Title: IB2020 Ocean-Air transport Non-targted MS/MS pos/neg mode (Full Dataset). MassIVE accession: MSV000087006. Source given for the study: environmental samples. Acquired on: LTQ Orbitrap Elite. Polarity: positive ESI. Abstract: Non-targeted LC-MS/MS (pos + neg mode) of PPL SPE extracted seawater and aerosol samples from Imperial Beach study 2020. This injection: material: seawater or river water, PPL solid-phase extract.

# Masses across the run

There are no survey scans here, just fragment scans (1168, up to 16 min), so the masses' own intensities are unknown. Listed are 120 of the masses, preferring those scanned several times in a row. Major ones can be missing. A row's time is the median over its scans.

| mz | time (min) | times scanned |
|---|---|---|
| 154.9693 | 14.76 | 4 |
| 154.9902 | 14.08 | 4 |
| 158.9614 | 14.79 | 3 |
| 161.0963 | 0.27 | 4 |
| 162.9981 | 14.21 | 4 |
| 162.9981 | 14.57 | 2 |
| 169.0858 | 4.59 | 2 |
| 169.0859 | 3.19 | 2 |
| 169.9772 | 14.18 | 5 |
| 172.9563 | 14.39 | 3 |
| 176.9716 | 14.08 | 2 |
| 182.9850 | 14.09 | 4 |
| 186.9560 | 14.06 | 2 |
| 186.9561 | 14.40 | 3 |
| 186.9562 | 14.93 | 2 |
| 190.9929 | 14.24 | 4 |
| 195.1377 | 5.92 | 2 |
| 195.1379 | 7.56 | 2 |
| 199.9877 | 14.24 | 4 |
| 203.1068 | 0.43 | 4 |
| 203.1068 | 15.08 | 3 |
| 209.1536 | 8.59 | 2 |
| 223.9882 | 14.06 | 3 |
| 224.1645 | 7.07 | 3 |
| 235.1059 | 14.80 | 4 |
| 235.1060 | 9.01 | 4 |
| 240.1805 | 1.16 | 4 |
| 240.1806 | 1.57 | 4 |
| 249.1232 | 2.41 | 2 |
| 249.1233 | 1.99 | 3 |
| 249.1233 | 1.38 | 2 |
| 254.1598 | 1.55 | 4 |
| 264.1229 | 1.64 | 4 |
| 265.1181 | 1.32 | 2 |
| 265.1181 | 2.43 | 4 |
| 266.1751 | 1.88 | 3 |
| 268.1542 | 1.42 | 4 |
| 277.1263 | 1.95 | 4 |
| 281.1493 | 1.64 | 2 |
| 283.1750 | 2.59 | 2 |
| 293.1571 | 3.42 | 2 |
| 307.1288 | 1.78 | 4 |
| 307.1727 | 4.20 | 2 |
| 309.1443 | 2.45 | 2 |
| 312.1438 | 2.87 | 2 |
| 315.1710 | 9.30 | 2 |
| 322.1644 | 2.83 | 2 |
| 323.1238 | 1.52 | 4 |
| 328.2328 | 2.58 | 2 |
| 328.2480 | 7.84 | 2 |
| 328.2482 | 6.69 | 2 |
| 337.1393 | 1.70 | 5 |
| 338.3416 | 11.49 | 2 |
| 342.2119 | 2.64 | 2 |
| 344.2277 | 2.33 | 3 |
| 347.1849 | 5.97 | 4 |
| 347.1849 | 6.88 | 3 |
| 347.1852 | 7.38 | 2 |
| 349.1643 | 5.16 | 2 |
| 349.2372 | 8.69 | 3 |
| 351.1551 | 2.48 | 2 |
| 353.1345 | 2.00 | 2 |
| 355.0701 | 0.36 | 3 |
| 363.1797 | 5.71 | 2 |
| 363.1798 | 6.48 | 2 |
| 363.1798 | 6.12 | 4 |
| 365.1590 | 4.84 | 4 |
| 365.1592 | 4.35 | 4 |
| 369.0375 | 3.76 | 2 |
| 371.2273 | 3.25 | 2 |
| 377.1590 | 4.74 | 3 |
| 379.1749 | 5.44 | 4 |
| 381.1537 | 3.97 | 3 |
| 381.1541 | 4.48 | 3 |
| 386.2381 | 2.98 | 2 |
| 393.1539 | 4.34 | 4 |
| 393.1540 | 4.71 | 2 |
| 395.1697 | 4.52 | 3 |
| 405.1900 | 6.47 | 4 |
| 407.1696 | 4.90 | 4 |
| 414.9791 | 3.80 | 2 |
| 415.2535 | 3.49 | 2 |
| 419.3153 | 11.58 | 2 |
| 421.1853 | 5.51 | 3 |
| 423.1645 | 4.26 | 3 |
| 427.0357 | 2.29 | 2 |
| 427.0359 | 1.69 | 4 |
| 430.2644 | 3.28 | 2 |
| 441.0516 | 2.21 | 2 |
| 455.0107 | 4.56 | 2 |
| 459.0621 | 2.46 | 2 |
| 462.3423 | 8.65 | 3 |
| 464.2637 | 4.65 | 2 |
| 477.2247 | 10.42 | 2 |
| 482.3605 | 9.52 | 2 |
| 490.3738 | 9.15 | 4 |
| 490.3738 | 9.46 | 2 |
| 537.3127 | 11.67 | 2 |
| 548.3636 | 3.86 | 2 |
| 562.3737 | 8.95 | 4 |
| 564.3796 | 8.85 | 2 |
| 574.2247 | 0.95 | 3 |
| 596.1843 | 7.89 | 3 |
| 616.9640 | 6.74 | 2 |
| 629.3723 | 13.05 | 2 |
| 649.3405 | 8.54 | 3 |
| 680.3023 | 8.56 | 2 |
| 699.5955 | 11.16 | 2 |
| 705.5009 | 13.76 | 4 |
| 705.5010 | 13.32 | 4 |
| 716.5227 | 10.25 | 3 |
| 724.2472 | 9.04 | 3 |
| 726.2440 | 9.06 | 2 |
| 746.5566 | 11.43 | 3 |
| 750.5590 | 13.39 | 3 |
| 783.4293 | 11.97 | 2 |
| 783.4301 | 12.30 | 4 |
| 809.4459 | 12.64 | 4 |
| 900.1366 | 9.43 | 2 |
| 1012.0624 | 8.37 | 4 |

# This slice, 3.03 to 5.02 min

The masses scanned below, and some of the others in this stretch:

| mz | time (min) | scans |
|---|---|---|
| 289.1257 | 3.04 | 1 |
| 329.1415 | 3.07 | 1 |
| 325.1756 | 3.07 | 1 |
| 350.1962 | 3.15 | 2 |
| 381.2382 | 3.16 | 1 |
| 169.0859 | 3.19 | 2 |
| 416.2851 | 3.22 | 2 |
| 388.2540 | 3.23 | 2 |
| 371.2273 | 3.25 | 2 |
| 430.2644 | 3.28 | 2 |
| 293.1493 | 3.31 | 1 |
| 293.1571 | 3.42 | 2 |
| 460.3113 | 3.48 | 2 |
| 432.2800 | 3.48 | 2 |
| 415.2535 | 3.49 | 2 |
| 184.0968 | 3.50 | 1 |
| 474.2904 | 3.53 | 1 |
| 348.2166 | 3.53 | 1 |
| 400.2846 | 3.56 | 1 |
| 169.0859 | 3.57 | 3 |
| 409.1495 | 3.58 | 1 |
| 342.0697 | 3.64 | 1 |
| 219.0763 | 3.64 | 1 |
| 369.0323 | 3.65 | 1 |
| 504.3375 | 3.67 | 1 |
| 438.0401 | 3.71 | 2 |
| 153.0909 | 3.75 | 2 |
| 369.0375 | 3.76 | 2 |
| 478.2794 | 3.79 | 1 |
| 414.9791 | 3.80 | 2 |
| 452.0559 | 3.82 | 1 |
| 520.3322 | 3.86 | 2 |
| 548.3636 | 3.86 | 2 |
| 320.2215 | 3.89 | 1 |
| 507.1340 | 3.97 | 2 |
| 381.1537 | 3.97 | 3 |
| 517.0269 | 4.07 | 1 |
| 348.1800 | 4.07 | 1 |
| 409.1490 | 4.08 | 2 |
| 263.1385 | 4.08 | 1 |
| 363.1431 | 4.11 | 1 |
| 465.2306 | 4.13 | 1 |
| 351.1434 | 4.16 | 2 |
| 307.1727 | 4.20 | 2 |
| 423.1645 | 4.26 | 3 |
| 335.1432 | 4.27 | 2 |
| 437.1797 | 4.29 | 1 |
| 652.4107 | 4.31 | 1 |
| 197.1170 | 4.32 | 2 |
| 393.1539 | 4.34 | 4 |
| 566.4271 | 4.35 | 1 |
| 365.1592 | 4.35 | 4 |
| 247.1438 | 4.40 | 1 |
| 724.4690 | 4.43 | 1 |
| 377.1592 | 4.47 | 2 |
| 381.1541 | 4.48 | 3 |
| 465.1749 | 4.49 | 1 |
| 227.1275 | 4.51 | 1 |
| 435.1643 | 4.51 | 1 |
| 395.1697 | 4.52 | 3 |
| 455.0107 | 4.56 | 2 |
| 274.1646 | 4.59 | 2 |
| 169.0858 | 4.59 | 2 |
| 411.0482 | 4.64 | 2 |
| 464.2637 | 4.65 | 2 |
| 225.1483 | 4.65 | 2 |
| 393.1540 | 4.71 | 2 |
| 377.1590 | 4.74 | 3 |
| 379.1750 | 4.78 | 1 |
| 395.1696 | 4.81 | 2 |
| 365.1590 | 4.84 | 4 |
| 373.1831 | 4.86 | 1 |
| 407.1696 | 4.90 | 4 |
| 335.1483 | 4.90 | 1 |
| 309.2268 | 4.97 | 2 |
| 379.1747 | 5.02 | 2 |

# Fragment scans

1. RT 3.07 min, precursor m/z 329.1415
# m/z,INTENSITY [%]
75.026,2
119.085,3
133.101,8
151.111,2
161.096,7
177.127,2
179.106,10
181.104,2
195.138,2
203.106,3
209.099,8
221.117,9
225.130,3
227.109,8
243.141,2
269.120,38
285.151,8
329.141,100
Precursor ion composition C16H25O5S+; no structure assigned.
Annotated peaks: 75.026: C3H7S+; 119.085: C9H11+; 133.101: C10H13+; 151.111: C10H15O+; 161.096: C11H13O+; 177.127: C12H17O+; 179.106: C11H15O2+; 181.104: C11H17S+; 195.138: C12H19O2+; 203.106: C13H15O2+; 209.099: C12H17OS+; 221.117: C13H17O3+; 225.130: C13H21OS+; 227.109: C12H19O2S+; 243.141: C13H23O2S+ (C3H2O3 lost); 269.120: C14H21O3S+ (C2H4O2 lost); 285.151: C15H25O3S+ (CO2 lost); 329.141: C16H25O5S+ (precursor)

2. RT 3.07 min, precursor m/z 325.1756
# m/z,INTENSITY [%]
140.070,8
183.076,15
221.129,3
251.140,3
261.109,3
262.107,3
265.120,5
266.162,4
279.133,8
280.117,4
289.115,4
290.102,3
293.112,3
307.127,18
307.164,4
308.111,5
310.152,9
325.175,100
Probably not a sample metabolite as such: calcium adduct ion, CaC10H29N4O5+. Confidence 0.56.

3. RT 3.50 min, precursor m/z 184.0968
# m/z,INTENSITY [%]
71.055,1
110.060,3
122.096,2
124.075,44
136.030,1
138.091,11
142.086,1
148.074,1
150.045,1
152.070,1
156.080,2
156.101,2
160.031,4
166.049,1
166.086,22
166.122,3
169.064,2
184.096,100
Likely formula C9H13NO3 ([M+H]+, ion C9H14NO3+). Confidence 0.89.
Annotated peaks: 110.060: C6H8NO+ (C3H6O2 lost); 124.075: C7H10NO+ (C2H4O2 lost); 138.091: C8H12NO+ (CH2O2 lost); 166.086: C9H12NO2+ (H2O lost); 184.096: C9H14NO3+ (precursor)
Possible structures for C9H13NO3 [M+H]+ (probability): CC1(C)OC(=O)C2C(=O)NCCC21 (0.07); O=C(O)CC12CCCN1C(=O)CC2 (in silico) (0.04); other (0.89)

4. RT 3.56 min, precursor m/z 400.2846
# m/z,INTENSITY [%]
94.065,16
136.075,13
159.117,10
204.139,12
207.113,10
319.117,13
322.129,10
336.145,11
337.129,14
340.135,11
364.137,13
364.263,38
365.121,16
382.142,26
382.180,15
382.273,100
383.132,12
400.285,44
Composition C25H38NO3+; not identified further. This scan alone may not settle the call. Confidence 0.98.
Annotated peaks: 94.065: C6H8N+; 136.075: C8H10NO+; 159.117: C12H15+; 364.263: C25H34NO+ (2 H2O lost); 382.273: C25H36NO2+ (H2O lost); 400.285: C25H38NO3+ (precursor)

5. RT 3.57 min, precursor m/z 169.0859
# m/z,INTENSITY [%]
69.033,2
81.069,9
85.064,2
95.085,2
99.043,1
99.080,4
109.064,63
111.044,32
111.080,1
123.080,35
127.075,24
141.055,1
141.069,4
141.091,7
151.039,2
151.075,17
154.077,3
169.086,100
Likely formula C9H12O3 ([M+H]+, ion C9H13O3+). Confidence 0.85.
Annotated peaks: 81.069: C6H9+ (C3H4O3 lost); 99.080: C6H11O+ (C3H2O2 lost); 109.064: C7H9O+ (C2H4O2 lost); 111.044: C6H7O2+ (C3H6O lost); 123.080: C8H11O+ (CH2O2 lost); 127.075: C7H11O2+ (C2H2O lost); 141.091: C8H13O2+ (CO lost); 151.075: C9H11O2+ (H2O lost); 169.086: C9H13O3+ (precursor)
Possible structures for C9H12O3 [M+H]+ (probability): 3-methyl-2-(3-oxobutyl)-2H-furan-5-one, CC(=O)CCC1OC(=O)C=C1C (0.13); 3,5-dimethyl-5-(2-oxopropyl)furan-2-one, CC(=O)CC1(C)C=C(C)C(=O)O1 (0.04); 8-oxaspiro[4.5]decane-7,9-dione, O=C1CC2(CCCC2)CC(=O)O1 (0.03); other (0.80)

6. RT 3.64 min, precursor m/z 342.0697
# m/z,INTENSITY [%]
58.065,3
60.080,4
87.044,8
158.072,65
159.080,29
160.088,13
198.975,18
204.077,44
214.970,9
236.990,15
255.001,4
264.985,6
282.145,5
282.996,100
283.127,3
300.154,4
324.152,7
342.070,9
Tentative composition C15H21BrNO3+. Confidence 0.65.
Annotated peaks: 60.080: C3H10N+; 87.044: C4H7O2+; 158.072: C11H10O+•; 159.080: C11H11O+; 160.088: C11H12O+•; 198.975: C8H8BrO+; 204.077: C12H12O3+•; 214.970: C8H8BrO2+; 236.990: C11H10BrO+; 255.001: C11H12BrO2+ (C4H9NO lost); 264.985: C12H10BrO2+; 282.996: C12H12BrO3+ (C3H9N lost); 342.070: C15H21BrNO3+ (precursor)

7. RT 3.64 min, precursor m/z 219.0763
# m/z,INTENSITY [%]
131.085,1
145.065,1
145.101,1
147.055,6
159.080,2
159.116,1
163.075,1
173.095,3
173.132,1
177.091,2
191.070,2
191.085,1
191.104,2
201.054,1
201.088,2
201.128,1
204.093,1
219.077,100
Small ions: 131.085 C10H11+. No confident formula. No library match.

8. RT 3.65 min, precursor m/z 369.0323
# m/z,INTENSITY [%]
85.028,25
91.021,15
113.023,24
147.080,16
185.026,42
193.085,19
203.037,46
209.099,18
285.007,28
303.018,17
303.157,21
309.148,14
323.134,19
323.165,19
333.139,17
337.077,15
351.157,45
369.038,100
Small ions: 113.023 C5H5O3+, 85.028 C4H5O2+. No confident formula. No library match.

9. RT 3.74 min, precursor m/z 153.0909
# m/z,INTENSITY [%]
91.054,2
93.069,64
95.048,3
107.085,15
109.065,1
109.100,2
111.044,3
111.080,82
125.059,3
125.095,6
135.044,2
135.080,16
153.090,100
Composition C9H13O2+; not identified further. Confidence 1.00.
Annotated peaks: 93.069: C7H9+ (C2H4O2 lost); 107.085: C8H11+ (CH2O2 lost); 111.080: C7H11O+ (C2H2O lost); 125.095: C8H13O+ (CO lost); 135.080: C9H11O+ (H2O lost); 153.090: C9H13O2+ (precursor)

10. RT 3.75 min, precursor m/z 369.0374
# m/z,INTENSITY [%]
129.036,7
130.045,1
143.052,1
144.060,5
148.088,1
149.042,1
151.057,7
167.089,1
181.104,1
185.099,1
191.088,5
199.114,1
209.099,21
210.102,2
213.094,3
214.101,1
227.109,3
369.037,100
Ranked ion formulas (unconfirmed): C16H18O4PS2+ 0.24. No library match.

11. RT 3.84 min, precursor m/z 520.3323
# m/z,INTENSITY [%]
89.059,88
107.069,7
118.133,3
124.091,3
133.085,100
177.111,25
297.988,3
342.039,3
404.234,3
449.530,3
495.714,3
[M+NH4]+ of C22H46O12: undecaethylene glycol, OCCOCCOCCOCCOCCOCCOCCOCCOCCOCCOCCO. Confidence 0.94. Likely class: Organooxygen compounds.
Annotated peaks: 89.059: C4H9O2+ (piece *CCOCCO); 107.069: C4H11O3+ (piece *OCCOCCO); 133.085: C6H13O3+ (piece *CCOCCOCCO); 177.111: C8H17O4+ (piece *CCOCCOCCOCCO)
Possible structures for C22H46O12 [M+NH4]+ (probability): undecaethylene glycol, OCCOCCOCCOCCOCCOCCOCCOCCOCCOCCOCCO (0.94); other (0.06)

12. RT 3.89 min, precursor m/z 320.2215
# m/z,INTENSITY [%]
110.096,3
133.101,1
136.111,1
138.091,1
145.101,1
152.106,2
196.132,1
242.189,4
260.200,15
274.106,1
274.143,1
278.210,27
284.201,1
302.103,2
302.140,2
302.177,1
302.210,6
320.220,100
Composition C19H30NO3+; not identified further. Confidence 1.00.
Annotated peaks: 110.096: C7H12N+; 152.106: C9H14NO+; 242.189: C17H24N+ (C2H6O3 lost); 260.200: C17H26NO+ (C2H4O2 lost); 278.210: C17H28NO2+ (C2H2O lost); 302.210: C19H28NO2+ (H2O lost); 320.220: C19H30NO3+ (precursor)

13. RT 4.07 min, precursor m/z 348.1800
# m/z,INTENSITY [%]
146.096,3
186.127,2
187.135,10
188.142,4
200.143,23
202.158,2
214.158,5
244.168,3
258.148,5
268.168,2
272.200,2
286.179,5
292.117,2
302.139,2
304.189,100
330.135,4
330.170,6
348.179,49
Tentative composition C19H26NO5+. Confidence 0.71.
Annotated peaks: 188.142: C13H18N+; 200.143: C14H18N+; 214.158: C15H20N+; 258.148: C16H20NO2+ (C3H6O3 lost); 286.179: C18H24NO2+ (CH2O3 lost); 304.189: C18H26NO3+ (CO2 lost); 348.179: C19H26NO5+ (precursor)

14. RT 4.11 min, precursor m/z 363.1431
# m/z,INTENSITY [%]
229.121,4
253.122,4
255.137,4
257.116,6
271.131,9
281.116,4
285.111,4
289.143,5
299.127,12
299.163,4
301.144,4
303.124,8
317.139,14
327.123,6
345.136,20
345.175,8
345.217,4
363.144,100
Tentative composition C19H23O7+. Confidence 0.51.
Annotated peaks: 229.121: C15H17O2+; 253.122: C17H17O2+; 255.137: C17H19O2+; 257.116: C16H17O3+; 271.131: C17H19O3+ (C2H4O4 lost); 281.116: C18H17O3+; 285.111: C17H17O4+ (C2H6O3 lost); 289.143: C17H21O4+ (C2H2O3 lost); 299.127: C18H19O4+ (CH2O2 + H2O lost); 363.144: C19H23O7+ (precursor)
Possible structures for C19H22O7 [M+H]+ (probability): Nagilactone C, CC(C)c1oc(=O)cc2c1C(O)C1OC(=O)C3(C)C(O)C4OC4C2(C)C13 (0.18); other (0.82)

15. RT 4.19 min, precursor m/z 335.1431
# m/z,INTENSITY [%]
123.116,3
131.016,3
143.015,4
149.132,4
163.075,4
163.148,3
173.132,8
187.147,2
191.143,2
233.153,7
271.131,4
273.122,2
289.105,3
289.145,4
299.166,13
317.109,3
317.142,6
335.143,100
Neutral losses: HCl to 299.166. Small ions: 173.132 C13H17+, 163.148 C12H19+, 149.132 C11H17+, 123.116 C9H15+. No confident formula. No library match.

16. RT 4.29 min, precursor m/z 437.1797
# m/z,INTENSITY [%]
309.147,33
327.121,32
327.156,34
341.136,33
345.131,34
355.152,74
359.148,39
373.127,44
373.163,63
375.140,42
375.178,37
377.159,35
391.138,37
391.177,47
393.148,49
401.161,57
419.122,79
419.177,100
Neutral losses: CH2O2 + H2O to 373.163. No confident formula. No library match.

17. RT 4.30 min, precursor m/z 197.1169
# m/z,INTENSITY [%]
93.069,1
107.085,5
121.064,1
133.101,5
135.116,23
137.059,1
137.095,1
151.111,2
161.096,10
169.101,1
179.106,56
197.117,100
Level 2: Loliolide | C11H16O3 | [M+H]+ | CC1(C)CC(O)CC2(C)OC(=O)C=C12. Belongs to Organoheterocyclic compounds > Benzofurans.
Annotated peaks: 93.069: C7H9+; 107.085: C8H11+ (C3H6O3 lost); 121.064: C8H9O+ (C3H8O2 lost); 133.101: C10H13+ (CH2O2 + H2O lost); 135.116: C10H15+ (CH2O3 lost); 137.059: C8H9O2+ (C3H8O lost); 137.095: C9H13O+ (C2H4O2 lost); 151.111: C10H15O+ (CH2O2 lost); 161.096: C11H13O+ (2 H2O lost); 179.106: C11H15O2+ (H2O lost); 197.117: C11H17O3+ (precursor)

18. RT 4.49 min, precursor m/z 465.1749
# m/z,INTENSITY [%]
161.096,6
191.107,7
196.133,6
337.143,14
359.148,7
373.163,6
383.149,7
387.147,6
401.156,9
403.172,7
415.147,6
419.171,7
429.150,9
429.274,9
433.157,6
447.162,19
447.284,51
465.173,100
Tentative composition C23H29O10+.

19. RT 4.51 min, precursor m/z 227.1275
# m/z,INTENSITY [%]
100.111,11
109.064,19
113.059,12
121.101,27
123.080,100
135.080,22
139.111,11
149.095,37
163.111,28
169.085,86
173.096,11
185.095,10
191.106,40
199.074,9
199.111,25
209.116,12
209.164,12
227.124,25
Likely formula C12H18O4 ([M+H]+, ion C12H19O4+). Confidence 0.82.
Annotated peaks: 109.064: C7H9O+; 113.059: C6H9O2+; 121.101: C9H13+; 123.080: C8H11O+; 135.080: C9H11O+ (C3H8O3 lost); 139.111: C9H15O+ (C3H4O3 lost); 149.095: C10H13O+ (C2H6O3 lost); 163.111: C11H15O+ (CH2O2 + H2O lost); 169.085: C9H13O3+ (C3H6O lost); 173.096: C12H13O+ (3 H2O lost); 191.106: C12H15O2+ (2 H2O lost); 209.116: C12H17O3+ (H2O lost); 227.124: C12H19O4+ (precursor)

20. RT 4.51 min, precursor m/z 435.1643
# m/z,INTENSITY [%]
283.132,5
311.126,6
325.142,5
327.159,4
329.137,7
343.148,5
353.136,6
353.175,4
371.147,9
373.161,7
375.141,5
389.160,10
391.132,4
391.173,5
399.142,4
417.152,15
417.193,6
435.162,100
Composition C22H27O9+; not identified further. Confidence 0.96.
Annotated peaks: 283.132: C18H19O3+; 311.126: C19H19O4+; 325.142: C20H21O4+; 329.137: C19H21O5+; 353.136: C21H21O5+; 371.147: C21H23O6+ (CH2O2 + H2O lost); 373.161: C21H25O6+ (CH2O3 lost); 375.141: C20H23O7+ (C2H4O2 lost); 391.173: C21H27O7+ (CO2 lost); 399.142: C22H23O7+ (2 H2O lost); 417.152: C22H25O8+ (H2O lost); 435.162: C22H27O9+ (precursor)

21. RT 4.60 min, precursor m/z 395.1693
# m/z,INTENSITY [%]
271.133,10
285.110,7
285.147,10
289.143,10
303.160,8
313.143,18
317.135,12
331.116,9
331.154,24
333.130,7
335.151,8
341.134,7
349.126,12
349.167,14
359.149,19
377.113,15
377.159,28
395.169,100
Likely formula C20H26O8 ([M+H]+, ion C20H27O8+). Confidence 0.90. Likely class: Prenol lipids.
Annotated peaks: 271.133: C17H19O3+; 285.110: C17H17O4+; 285.147: C18H21O3+; 289.143: C17H21O4+; 313.143: C19H21O4+; 331.116: C18H19O6+; 331.154: C19H23O5+ (CH2O2 + H2O lost); 349.126: C18H21O7+ (C2H6O lost); 359.149: C20H23O6+ (2 H2O lost); 377.159: C20H25O7+ (H2O lost); 395.169: C20H27O8+ (precursor)

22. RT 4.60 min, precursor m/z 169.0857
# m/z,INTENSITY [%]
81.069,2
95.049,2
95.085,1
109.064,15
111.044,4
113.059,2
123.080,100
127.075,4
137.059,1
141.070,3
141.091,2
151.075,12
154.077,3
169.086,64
Composition C9H13O3+; not identified further. Confidence 1.00.
Annotated peaks: 109.064: C7H9O+ (C2H4O2 lost); 123.080: C8H11O+ (CH2O2 lost); 127.075: C7H11O2+ (C2H2O lost); 151.075: C9H11O2+ (H2O lost); 169.086: C9H13O3+ (precursor)
Possible structures for C9H12O3 [M+H]+ (probability): 3-methyl-2-(3-oxobutyl)-2H-furan-5-one, CC(=O)CCC1OC(=O)C=C1C (0.09); Epoxyoxophorone, CC1(C)CC(=O)C2OC2(C)C1=O (0.04); 2-(3-oxobutyl)cyclopentane-1,3-dione, CC(=O)CCC1C(=O)CCC1=O (0.03); CC(=O)CCC1=C(C)COC1=O (in silico) (0.03); other (0.81)

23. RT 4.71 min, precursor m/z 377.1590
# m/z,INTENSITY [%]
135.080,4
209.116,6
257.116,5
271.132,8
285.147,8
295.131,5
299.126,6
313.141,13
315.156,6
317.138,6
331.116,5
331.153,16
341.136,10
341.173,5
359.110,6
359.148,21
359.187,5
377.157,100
Composition C20H25O7+; not identified further. Confidence 0.99.
Annotated peaks: 135.080: C9H11O+; 209.116: C12H17O3+; 257.116: C16H17O3+; 271.132: C17H19O3+; 285.147: C18H21O3+ (C2H4O4 lost); 295.131: C19H19O3+; 299.126: C18H19O4+ (C2H6O3 lost); 313.141: C19H21O4+ (CH2O2 + H2O lost); 317.138: C18H21O5+ (C2H4O2 lost); 331.116: C18H19O6+ (C2H6O lost); 331.153: C19H23O5+ (CH2O2 lost); 341.136: C20H21O5+ (2 H2O lost); 359.148: C20H23O6+ (H2O lost); 377.157: C20H25O7+ (precursor)

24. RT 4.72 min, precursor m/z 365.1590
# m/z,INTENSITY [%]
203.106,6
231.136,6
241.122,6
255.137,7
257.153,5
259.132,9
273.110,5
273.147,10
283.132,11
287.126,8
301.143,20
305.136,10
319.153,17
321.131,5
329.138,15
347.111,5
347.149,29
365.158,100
Likely formula C19H24O7 ([M+H]+, ion C19H25O7+). Confidence 0.96.
Annotated peaks: 203.106: C13H15O2+; 231.136: C15H19O2+; 241.122: C16H17O2+; 255.137: C17H19O2+; 257.153: C17H21O2+; 259.132: C16H19O3+; 273.110: C16H17O4+ (C3H8O3 lost); 273.147: C17H21O3+ (C2H4O4 lost); 283.132: C18H19O3+; 287.126: C17H19O4+ (C2H6O3 lost); 301.143: C18H21O4+ (CH2O2 + H2O lost); 305.136: C17H21O5+ (C2H4O2 lost); 319.153: C18H23O5+ (CH2O2 lost); 321.131: C17H21O6+ (C2H4O lost); 329.138: C19H21O5+ (2 H2O lost); 347.149: C19H23O6+ (H2O lost); 365.158: C19H25O7+ (precursor)

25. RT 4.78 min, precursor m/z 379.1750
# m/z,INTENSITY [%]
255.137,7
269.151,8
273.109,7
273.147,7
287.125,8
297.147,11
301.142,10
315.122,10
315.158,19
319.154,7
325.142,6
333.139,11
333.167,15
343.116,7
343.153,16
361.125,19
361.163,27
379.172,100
Likely formula C20H26O7 ([M+H]+, ion C20H27O7+). Confidence 0.97.
Annotated peaks: 255.137: C17H19O2+; 269.151: C18H21O2+; 273.147: C17H21O3+; 297.147: C19H21O3+; 301.142: C18H21O4+ (C2H6O3 lost); 315.122: C18H19O5+; 315.158: C19H23O4+ (CH2O2 + H2O lost); 325.142: C20H21O4+ (3 H2O lost); 333.167: C19H25O5+ (CH2O2 lost); 343.153: C20H23O5+ (2 H2O lost); 361.163: C20H25O6+ (H2O lost); 379.172: C20H27O7+ (precursor)

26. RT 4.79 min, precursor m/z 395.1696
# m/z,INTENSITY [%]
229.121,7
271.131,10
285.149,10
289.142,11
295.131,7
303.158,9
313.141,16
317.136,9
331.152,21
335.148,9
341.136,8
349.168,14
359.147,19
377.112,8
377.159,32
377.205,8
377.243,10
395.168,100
Likely formula C20H26O8 ([M+H]+, ion C20H27O8+). Confidence 0.92.
Annotated peaks: 229.121: C15H17O2+; 271.131: C17H19O3+; 289.142: C17H21O4+; 295.131: C19H19O3+; 303.158: C18H23O4+ (C2H4O4 lost); 313.141: C19H21O4+; 317.136: C18H21O5+ (C2H6O3 lost); 331.152: C19H23O5+ (CH2O2 + H2O lost); 335.148: C18H23O6+ (C2H4O2 lost); 341.136: C20H21O5+ (3 H2O lost); 359.147: C20H23O6+ (2 H2O lost); 377.159: C20H25O7+ (H2O lost); 395.168: C20H27O8+ (precursor)

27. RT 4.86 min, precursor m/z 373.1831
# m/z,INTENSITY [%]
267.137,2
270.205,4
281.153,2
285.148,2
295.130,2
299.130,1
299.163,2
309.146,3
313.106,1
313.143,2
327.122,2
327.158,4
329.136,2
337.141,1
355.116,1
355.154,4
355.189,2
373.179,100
Probably not a sample metabolite as such: calcium adduct ion, CaC16H33N2O3S+. Confidence 0.67.

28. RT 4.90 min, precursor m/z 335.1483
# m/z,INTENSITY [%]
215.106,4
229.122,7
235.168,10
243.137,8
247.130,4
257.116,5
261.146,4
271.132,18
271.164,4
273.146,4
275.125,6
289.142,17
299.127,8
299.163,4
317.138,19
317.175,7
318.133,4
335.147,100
Likely formula C18H22O6 ([M+H]+, ion C18H23O6+). Confidence 0.80.
Annotated peaks: 215.106: C14H15O2+; 229.122: C15H17O2+; 235.168: C15H23O2+ (C3O4 lost); 243.137: C16H19O2+ (C2H4O4 lost); 257.116: C16H17O3+ (C2H6O3 lost); 271.132: C17H19O3+ (CH2O2 + H2O lost); 273.146: C17H21O3+ (CH2O3 lost); 289.142: C17H21O4+ (CH2O2 lost); 299.127: C18H19O4+ (2 H2O lost); 317.138: C18H21O5+ (H2O lost); 335.147: C18H23O6+ (precursor)

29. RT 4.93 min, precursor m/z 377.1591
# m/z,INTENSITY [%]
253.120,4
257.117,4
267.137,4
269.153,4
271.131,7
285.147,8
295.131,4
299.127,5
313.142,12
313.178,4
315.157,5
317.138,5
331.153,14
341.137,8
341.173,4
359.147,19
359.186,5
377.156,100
Appears at about the same time as scan 26, and the two masses fit one molecule, C20H26O8, as [M+H]+ there and [M+H-H2O]+ here. The ion is then C20H25O7+.
Annotated peaks: 253.120: C17H17O2+; 257.117: C16H17O3+; 267.137: C18H19O2+; 269.153: C18H21O2+; 271.131: C17H19O3+; 285.147: C18H21O3+ (C2H4O4 lost); 295.131: C19H19O3+; 299.127: C18H19O4+ (C2H6O3 lost); 313.142: C19H21O4+ (CH2O2 + H2O lost); 315.157: C19H23O4+ (CH2O3 lost); 331.153: C19H23O5+ (CH2O2 lost); 341.137: C20H21O5+ (2 H2O lost); 359.147: C20H23O6+ (H2O lost); 377.156: C20H25O7+ (precursor)

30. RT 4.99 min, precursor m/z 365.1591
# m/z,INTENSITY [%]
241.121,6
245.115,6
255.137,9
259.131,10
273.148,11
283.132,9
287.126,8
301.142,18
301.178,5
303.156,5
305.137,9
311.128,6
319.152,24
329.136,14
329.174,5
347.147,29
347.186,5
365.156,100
Likely formula C19H24O7 ([M+H]+, ion C19H25O7+). Confidence 0.96.
Annotated peaks: 241.121: C16H17O2+; 255.137: C17H19O2+; 259.131: C16H19O3+; 273.148: C17H21O3+ (C2H4O4 lost); 283.132: C18H19O3+; 287.126: C17H19O4+ (C2H6O3 lost); 301.142: C18H21O4+ (CH2O2 + H2O lost); 305.137: C17H21O5+ (C2H4O2 lost); 319.152: C18H23O5+ (CH2O2 lost); 329.136: C19H21O5+ (2 H2O lost); 347.147: C19H23O6+ (H2O lost); 365.156: C19H25O7+ (precursor)

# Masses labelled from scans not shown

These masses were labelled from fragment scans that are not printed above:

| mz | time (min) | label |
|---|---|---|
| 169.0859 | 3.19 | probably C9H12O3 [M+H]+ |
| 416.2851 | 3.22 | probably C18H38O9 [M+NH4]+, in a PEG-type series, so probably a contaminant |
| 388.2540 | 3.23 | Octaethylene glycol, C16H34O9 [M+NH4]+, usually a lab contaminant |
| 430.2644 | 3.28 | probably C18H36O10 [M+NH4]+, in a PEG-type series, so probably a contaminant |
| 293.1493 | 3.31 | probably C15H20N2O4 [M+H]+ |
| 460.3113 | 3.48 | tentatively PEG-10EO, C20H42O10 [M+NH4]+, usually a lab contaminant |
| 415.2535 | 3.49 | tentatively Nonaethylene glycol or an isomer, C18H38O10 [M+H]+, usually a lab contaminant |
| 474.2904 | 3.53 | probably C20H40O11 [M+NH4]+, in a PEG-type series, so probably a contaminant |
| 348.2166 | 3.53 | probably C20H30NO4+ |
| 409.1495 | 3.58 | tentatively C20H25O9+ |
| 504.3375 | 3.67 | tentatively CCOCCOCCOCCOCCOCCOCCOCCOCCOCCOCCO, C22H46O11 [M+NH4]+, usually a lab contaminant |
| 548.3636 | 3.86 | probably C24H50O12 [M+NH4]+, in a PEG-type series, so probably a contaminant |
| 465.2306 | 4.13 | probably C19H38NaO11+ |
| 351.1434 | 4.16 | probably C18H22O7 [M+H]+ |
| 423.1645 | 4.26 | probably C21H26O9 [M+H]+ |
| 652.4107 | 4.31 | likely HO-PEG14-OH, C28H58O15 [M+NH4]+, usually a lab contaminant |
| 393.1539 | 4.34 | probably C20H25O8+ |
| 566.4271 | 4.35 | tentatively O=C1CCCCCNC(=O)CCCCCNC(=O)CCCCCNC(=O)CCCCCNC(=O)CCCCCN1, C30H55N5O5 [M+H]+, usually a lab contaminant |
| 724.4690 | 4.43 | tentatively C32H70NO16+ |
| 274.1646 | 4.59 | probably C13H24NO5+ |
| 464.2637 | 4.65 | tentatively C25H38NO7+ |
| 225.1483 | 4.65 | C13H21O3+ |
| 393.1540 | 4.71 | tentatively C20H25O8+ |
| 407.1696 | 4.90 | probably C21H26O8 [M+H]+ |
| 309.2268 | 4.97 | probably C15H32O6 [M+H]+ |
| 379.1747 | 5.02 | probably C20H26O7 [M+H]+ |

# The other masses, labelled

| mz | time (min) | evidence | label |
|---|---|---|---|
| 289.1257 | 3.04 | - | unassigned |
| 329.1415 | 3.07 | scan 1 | C16H25O5S+ |
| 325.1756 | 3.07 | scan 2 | probably a calcium adduct ion |
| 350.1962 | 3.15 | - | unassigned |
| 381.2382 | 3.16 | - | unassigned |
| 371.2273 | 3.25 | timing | probably [M+H]+ of the molecule that gives 388.2540 (Octaethylene glycol), usually a lab contaminant |
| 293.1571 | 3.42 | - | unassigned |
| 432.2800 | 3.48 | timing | probably [M+NH4]+ of the molecule that gives 415.2535 (tentatively Nonaethylene glycol or an isomer), usually a lab contaminant |
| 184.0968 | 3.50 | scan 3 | probably C9H13NO3 [M+H]+ |
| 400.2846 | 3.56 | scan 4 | probably C25H38NO3+ |
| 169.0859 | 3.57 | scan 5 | probably C9H12O3 [M+H]+ |
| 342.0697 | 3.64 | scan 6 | tentatively C15H21BrNO3+ |
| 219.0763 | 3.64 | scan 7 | unassigned |
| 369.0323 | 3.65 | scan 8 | unassigned |
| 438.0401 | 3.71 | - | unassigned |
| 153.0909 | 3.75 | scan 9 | C9H13O2+ |
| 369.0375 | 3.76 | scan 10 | unassigned |
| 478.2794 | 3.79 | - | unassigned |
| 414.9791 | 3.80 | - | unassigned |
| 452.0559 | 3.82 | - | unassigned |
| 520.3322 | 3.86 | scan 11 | undecaethylene glycol, C22H46O12 [M+NH4]+, usually a lab contaminant |
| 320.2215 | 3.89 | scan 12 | C19H30NO3+ |
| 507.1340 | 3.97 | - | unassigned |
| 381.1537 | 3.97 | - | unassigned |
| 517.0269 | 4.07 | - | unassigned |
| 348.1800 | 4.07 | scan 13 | tentatively C19H26NO5+ |
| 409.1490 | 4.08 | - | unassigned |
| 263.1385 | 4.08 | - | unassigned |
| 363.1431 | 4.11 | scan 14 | tentatively C19H23O7+ |
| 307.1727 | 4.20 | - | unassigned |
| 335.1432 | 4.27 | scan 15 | unassigned |
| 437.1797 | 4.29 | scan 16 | unassigned |
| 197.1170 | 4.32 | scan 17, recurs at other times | putatively Loliolide, C11H16O3 [M+H]+ (perhaps background, or a peak's tail) |
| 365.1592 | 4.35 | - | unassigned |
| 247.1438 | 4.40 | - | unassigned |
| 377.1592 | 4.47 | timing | probably [M+H-H2O]+ of the molecule that gives 395.1697 (C20H26O8) |
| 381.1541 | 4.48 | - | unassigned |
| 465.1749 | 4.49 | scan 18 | tentatively C23H29O10+ |
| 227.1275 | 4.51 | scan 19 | probably C12H18O4 [M+H]+ |
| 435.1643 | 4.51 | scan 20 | C22H27O9+ |
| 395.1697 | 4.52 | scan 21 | probably C20H26O8 [M+H]+ |
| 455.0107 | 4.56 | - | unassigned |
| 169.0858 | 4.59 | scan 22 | C9H13O3+ |
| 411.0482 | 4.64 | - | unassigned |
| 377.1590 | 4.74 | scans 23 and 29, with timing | probably [M+H-H2O]+ of the molecule that gives 395.1696 (C20H26O8) |
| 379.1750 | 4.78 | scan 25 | probably C20H26O7 [M+H]+ |
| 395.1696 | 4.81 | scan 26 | probably C20H26O8 [M+H]+ |
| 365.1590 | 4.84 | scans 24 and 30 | probably C19H24O7 [M+H]+ |
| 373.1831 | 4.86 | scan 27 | probably a calcium adduct ion |
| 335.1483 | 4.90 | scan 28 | probably C18H22O6 [M+H]+ |

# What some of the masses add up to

- At 3.23 min, 2 masses probably come from one molecule, Octaethylene glycol (C16H34O9), usually a lab contaminant: 388.2540 [M+NH4]+ and 371.2273 [M+H]+.
- At 3.49 min, 2 masses probably come from one molecule, tentatively Nonaethylene glycol or an isomer (C18H38O10), usually a lab contaminant: 415.2535 [M+H]+ and 432.2800 [M+NH4]+.
- At 4.52 min, 2 masses probably come from one molecule, C20H26O8: 395.1697 [M+H]+ and 377.1592 [M+H-H2O]+.
- At 4.81 min, 2 masses probably come from one molecule, C20H26O8: 395.1696 [M+H]+ and 377.1590 [M+H-H2O]+.